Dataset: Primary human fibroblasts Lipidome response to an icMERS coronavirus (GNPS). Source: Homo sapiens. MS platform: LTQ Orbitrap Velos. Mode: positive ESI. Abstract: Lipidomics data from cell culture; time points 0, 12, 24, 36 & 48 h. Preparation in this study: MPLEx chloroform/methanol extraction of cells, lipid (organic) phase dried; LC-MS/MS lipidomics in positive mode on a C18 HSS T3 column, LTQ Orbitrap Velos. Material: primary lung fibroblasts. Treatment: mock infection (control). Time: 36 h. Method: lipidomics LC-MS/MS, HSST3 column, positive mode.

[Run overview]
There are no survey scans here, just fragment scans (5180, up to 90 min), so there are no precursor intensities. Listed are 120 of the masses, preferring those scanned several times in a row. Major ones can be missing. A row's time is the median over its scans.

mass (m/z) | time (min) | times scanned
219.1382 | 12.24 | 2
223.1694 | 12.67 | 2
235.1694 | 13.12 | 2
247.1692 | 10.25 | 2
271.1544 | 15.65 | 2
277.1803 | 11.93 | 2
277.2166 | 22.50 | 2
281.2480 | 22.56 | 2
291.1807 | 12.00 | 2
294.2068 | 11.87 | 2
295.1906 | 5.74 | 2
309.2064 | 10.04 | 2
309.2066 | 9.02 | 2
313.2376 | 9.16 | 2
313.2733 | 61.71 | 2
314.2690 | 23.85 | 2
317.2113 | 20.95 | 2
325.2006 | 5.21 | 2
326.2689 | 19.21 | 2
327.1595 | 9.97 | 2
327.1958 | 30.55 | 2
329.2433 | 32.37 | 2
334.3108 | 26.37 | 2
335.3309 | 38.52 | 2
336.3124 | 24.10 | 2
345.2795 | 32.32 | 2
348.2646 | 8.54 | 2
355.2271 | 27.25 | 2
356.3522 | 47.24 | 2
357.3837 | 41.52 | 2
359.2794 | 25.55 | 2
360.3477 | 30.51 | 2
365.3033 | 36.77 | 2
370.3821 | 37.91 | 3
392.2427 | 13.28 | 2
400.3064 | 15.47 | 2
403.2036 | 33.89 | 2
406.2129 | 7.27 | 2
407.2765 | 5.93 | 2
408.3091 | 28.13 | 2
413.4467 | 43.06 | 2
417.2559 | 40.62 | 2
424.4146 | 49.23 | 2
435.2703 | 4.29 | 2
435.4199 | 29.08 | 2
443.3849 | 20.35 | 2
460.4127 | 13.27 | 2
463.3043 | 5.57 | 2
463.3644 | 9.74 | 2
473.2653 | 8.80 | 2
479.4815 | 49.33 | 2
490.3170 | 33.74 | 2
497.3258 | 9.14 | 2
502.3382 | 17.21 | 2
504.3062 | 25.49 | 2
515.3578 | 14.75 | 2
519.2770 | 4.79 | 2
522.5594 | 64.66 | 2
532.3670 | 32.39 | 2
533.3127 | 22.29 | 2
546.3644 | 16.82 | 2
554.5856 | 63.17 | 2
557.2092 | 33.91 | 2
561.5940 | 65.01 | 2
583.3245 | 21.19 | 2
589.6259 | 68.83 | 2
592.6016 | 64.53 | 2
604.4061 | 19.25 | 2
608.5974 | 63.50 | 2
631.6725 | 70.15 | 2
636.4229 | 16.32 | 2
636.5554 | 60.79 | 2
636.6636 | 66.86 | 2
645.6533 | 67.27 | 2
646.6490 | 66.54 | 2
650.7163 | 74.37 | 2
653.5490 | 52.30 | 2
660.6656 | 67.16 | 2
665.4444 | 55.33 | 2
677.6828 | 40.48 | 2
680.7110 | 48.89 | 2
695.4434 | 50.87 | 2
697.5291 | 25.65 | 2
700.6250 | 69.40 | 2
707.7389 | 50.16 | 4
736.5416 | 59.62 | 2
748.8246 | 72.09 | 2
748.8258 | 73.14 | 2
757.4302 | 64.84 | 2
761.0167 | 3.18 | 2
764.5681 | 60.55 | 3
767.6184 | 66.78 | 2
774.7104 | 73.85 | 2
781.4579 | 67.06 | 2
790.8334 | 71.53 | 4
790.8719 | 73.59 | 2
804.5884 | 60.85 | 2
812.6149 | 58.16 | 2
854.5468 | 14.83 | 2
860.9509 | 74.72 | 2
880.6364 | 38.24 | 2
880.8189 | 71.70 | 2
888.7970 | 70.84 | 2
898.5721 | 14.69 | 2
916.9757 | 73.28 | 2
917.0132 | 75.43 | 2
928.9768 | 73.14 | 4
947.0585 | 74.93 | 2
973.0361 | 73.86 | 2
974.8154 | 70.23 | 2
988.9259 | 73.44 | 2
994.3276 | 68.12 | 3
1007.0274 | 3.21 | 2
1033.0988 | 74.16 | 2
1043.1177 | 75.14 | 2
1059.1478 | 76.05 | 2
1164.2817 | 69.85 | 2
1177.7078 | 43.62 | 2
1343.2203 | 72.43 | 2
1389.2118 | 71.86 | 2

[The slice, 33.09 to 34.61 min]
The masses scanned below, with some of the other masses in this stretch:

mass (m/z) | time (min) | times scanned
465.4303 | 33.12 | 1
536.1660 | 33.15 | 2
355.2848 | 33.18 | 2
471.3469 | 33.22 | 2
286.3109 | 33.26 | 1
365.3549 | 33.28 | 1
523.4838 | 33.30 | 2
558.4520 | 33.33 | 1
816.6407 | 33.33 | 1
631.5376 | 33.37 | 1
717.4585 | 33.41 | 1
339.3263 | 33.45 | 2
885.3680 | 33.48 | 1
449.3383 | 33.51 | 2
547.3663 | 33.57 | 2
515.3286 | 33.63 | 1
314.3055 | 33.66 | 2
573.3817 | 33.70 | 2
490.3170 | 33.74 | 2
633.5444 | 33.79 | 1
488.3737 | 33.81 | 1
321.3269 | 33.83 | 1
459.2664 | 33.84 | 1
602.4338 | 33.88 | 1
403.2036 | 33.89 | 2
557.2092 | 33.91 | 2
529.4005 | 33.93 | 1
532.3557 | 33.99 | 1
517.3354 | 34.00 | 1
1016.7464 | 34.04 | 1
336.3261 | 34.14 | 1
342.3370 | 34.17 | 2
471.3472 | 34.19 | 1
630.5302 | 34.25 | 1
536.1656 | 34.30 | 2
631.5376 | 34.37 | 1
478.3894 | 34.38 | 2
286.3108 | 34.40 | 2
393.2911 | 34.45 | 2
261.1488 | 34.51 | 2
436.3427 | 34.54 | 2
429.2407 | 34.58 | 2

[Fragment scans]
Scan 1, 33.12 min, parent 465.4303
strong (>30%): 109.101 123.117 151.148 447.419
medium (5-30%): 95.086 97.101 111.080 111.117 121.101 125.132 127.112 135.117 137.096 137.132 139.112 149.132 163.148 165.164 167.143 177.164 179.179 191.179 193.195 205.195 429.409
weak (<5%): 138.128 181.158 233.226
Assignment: The ion is C30H57O3+.
Peak assignments: 447.419 = C30H55O2+ (loss of H2O) | 429.409 = C30H53O+ (loss of 2 H2O) | 233.226 = C17H29+ | 205.195 = C15H25+ | 193.195 = C14H25+ | 191.179 = C14H23+ | 181.158 = C12H21O+ | 179.179 = C13H23+ | 177.164 = C13H21+ | 167.143 = C11H19O+ | 165.164 = C12H21+ | 163.148 = C12H19+ | 151.148 = C11H19+ | 149.132 = C11H17+ | 139.112 = C9H15O+ | 137.132 = C10H17+ | 137.096 = C9H13O+ | 135.117 = C10H15+ | 127.112 = C8H15O+ | 125.132 = C9H17+ | 123.117 = C9H15+ | 121.101 = C9H13+ | 111.117 = C8H15+ | 111.080 = C7H11O+ | 109.101 = C8H13+ | 97.101 = C7H13+ | 95.086 = C7H11+

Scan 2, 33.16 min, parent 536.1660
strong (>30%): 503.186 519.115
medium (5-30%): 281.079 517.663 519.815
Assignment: Likely siloxane background ion. This scan alone may not settle the call.

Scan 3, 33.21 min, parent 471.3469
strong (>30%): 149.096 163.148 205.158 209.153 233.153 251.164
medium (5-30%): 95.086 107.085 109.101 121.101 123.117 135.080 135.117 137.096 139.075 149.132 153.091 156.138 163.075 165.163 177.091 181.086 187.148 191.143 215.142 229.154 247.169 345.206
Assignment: The ion is C30H47O4+.
Peak assignments: 345.206 = C21H29O4+ | 251.164 = C15H23O3+ | 247.169 = C16H23O2+ | 233.153 = C15H21O2+ | 215.142 = C15H19O+ | 209.153 = C13H21O2+ | 205.158 = C14H21O+ | 191.143 = C13H19O+ | 187.148 = C14H19+ | 181.086 = C10H13O3+ | 177.091 = C11H13O2+ | 165.163 = C12H21+ | 163.148 = C12H19+ | 163.075 = C10H11O2+ | 153.091 = C9H13O2+ | 149.132 = C11H17+ | 149.096 = C10H13O+ | 139.075 = C8H11O2+ | 137.096 = C9H13O+ | 135.117 = C10H15+ | 135.080 = C9H11O+ | 123.117 = C9H15+ | 121.101 = C9H13+ | 109.101 = C8H13+ | 107.085 = C8H11+ | 95.086 = C7H11+

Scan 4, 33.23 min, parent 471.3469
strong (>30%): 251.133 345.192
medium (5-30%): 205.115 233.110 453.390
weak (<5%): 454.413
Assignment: Best ion formula, uncertain: C30H47O4+. Some main peaks are unassigned, so the spectrum may be mixed.

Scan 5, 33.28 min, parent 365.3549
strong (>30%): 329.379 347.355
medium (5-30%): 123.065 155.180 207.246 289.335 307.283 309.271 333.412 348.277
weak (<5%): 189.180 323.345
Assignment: Losses from the precursor: HCl to 329.379. Small ions: 155.180 C11H23+.

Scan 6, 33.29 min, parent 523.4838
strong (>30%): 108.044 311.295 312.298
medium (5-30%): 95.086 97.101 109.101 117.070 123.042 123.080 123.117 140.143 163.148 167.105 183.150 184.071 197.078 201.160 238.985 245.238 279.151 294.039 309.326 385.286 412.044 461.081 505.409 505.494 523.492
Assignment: Small ions: 163.148 C12H19+, 140.143 C9H18N+, 123.117 C9H15+, 117.070 C9H9+, 109.101 C8H13+, 97.101 C7H13+, 95.086 C7H11+.

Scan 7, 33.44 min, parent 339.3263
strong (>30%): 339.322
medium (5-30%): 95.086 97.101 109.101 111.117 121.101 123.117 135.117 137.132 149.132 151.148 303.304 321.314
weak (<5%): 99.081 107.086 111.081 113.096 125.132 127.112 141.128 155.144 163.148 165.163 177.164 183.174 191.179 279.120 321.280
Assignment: Level 3: C22H42O2 | [M+H]+ | FA 22:1 or isomer. Compound class: fatty acid.
Peak assignments: 339.322 = precursor | 321.314 = C22H41O+ (loss of H2O) | 303.304 = C22H39+ (loss of 2 H2O) | 177.164 = C13H21+ | 165.163 = C12H21+ | 163.148 = C12H19+ | 151.148 = C11H19+ | 149.132 = C11H17+ | 141.128 = C9H17O+ | 137.132 = C10H17+ | 135.117 = C10H15+ | 127.112 = C8H15O+ | 125.132 = C9H17+ | 123.117 = C9H15+ | 121.101 = C9H13+ | 113.096 = C7H13O+ | 111.117 = C8H15+ | 111.081 = C7H11O+ | 109.101 = C8H13+ | 107.086 = C8H11+ | 99.081 = C6H11O+ | 97.101 = C7H13+ | 95.086 = C7H11+

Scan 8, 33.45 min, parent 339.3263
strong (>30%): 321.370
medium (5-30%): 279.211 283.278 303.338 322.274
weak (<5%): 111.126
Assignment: Best ion formula, uncertain: C22H43O2+. Some main peaks are unassigned, so the spectrum may be mixed.

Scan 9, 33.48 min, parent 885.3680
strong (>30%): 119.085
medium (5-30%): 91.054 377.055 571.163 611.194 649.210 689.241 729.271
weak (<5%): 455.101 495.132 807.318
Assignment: Tentatively CC(C)(c1ccccc1)c1ccc(OP2(=O)OCC3(CO2)COP(=O)(Oc2ccc(C(C)(C)c4ccccc4)cc2C(C)(C)c2ccccc2)OC3)c(C(C)(C)c2ccccc2)c1 (C53H58O8P2, [M+H]+).
Candidates for C53H58O8P2 [M+H]+, with the chance of each: CC(C)(c1ccccc1)c1ccc(OP2(=O)OCC3(CO2)COP(=O)(Oc2ccc(C(C)(C)c4ccccc4)cc2C(C)(C)c2ccccc2)OC3)c(C(C)(C)c2ccccc2)c1: 0.58 | not listed: 0.42
Peak assignments: 807.318 = C47H53O8P2+ (loss of C6H6) | 729.271 = C41H47O8P2+ | 119.085 = C9H11+ | 91.054 = C7H7+

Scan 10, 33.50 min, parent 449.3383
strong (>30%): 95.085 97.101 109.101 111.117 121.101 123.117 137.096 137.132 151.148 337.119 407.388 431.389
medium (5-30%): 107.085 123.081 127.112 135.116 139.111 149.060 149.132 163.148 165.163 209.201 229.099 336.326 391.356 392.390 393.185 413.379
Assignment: Small ions: 165.163 C12H21+, 163.148 C12H19+, 151.148 C11H19+, 149.132 C11H17+, 137.132 C10H17+, 135.116 C10H15+, 123.117 C9H15+, 121.101 C9H13+, 111.117 C8H15+, 109.101 C8H13+, 107.085 C8H11+, 97.101 C7H13+, 95.085 C7H11+.

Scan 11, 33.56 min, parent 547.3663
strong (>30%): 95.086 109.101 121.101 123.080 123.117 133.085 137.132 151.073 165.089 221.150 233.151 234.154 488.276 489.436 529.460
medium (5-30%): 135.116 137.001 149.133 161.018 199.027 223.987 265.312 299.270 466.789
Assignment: Small ions: 149.133 C11H17+, 137.132 C10H17+, 123.117 C9H15+, 121.101 C9H13+, 109.101 C8H13+, 95.086 C7H11+.

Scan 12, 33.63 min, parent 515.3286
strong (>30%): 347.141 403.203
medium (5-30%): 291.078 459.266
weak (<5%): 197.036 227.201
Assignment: Likely formula C31H47O4P ([M+H]+, ion C31H48O4P+).
Peak assignments: 459.266 = C27H40O4P+ (loss of C4H8) | 403.203 = C23H32O4P+ | 347.141 = C19H24O4P+ | 291.078 = C15H16O4P+ | 197.036 = C9H10O3P+

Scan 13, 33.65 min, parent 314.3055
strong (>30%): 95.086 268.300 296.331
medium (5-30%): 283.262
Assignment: Best ion formula, uncertain: C19H40NO2+.
Peak assignments: 283.262 = C18H35O2+ (loss of CH5N) | 268.300 = C18H38N+ (loss of CH2O2) | 95.086 = C7H11+

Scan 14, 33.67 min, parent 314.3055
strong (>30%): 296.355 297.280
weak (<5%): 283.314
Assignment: Best ion formula, uncertain: C19H40NO2+.
Peak assignments: 297.280 = C19H37O2+ (loss of NH3)

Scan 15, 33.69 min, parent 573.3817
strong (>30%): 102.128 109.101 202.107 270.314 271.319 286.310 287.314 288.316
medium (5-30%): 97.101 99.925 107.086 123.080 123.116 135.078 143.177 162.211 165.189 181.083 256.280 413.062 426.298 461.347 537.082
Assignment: Small ions: 123.116 C9H15+, 109.101 C8H13+, 107.086 C8H11+, 102.128 C6H16N+, 97.101 C7H13+.

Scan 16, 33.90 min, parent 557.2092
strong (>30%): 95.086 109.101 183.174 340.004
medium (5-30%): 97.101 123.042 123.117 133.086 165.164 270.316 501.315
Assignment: Small ions: 165.164 C12H21+, 123.117 C9H15+, 109.101 C8H13+, 97.101 C7H13+, 95.086 C7H11+.

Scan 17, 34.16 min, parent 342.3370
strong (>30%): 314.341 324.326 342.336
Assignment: Likely formula C21H43NO2 ([M+H]+, ion C21H44NO2+).
Peak assignments: 342.336 = precursor | 324.326 = C21H42NO+ (loss of H2O) | 314.341 = C20H44NO+ (loss of CO)

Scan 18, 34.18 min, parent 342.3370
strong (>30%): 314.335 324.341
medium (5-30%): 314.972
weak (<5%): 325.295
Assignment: The ion is C21H44NO2+. This scan alone may not settle the call. Some main peaks are unassigned, so the spectrum may be mixed.

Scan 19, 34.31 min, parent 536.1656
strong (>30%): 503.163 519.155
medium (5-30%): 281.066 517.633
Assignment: Likely siloxane background ion. This scan alone may not settle the call.

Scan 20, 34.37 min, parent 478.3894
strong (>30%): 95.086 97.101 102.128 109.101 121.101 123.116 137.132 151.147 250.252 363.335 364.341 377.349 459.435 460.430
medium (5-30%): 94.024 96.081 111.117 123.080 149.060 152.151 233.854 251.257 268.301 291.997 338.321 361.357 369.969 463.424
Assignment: Best ion formula, uncertain: C29H52NO4+.
Peak assignments: 268.301 = C18H38N+ | 250.252 = C17H32N+ | 151.147 = C11H19+ | 149.060 = C9H9O2+ | 137.132 = C10H17+ | 123.116 = C9H15+ | 123.080 = C8H11O+ | 121.101 = C9H13+ | 111.117 = C8H15+ | 109.101 = C8H13+ | 102.128 = C6H16N+ | 97.101 = C7H13+ | 96.081 = C6H10N+ | 95.086 = C7H11+

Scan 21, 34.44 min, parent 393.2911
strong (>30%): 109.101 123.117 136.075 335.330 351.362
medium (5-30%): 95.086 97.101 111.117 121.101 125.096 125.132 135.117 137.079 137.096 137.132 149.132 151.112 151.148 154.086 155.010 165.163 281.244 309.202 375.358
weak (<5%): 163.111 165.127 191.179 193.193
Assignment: Small ions: 165.163 C12H21+, 151.148 C11H19+, 137.132 C10H17+, 135.117 C10H15+, 125.132 C9H17+, 123.117 C9H15+, 121.101 C9H13+, 111.117 C8H15+, 109.101 C8H13+, 97.101 C7H13+, 95.086 C7H11+.

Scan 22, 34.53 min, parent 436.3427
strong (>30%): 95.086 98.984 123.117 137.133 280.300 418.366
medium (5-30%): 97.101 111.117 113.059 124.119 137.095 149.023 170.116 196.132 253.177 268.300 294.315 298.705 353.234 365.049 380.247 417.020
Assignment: Small ions: 137.133 C10H17+, 123.117 C9H15+, 111.117 C8H15+, 97.101 C7H13+, 95.086 C7H11+.

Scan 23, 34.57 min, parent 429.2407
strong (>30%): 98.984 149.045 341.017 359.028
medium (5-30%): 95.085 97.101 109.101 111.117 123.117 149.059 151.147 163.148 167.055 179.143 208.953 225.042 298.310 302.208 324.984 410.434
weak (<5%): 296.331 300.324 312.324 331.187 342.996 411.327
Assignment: Likely siloxane background ion.

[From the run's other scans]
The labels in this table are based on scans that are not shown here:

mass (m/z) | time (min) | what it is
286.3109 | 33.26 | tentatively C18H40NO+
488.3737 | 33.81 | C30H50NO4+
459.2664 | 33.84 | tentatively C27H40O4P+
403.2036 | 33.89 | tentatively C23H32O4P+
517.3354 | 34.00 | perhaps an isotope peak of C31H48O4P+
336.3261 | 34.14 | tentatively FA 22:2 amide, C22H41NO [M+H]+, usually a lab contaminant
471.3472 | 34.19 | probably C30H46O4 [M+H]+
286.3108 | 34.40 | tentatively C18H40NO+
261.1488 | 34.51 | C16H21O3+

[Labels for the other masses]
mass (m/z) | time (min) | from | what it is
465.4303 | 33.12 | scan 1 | C30H57O3+
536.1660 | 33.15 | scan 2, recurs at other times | probably a siloxane background ion (perhaps background, or a peak's tail)
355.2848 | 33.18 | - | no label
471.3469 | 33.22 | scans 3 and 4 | C30H47O4+
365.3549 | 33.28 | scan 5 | no label
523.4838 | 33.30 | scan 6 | no label
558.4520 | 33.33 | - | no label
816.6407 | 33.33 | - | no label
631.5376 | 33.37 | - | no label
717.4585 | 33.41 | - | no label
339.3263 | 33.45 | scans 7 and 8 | tentatively FA 22:1 or an isomer, C22H42O2 [M+H]+
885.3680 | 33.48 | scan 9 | tentatively CC(C)(c1ccccc1)c1ccc(OP2(=O)OCC3(CO2)COP(=O)(Oc2ccc(C(C)(C)c4ccccc4)cc2C(C)(C)c2ccccc2)OC3)c(C(C)(C)c2ccccc2)c1, C53H58O8P2 [M+H]+, usually a lab contaminant
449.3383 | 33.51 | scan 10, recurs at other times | no label (perhaps background, or a peak's tail)
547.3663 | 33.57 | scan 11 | no label
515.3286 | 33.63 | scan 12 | probably C31H47O4P [M+H]+
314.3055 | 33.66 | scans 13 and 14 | tentatively C19H40NO2+
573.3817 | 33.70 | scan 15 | no label
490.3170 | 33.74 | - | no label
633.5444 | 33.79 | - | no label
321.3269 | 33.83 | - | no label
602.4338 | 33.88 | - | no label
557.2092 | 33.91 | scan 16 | no label
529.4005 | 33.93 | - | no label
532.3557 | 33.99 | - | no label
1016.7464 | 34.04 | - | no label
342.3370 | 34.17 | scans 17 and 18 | probably C21H43NO2 [M+H]+
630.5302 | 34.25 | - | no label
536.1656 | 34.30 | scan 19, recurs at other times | probably a siloxane background ion (perhaps background, or a peak's tail)
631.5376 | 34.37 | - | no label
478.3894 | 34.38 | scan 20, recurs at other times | tentatively C29H52NO4+ (perhaps background, or a peak's tail)
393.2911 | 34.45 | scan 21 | no label
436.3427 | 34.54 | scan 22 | no label
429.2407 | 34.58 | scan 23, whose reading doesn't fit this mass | no label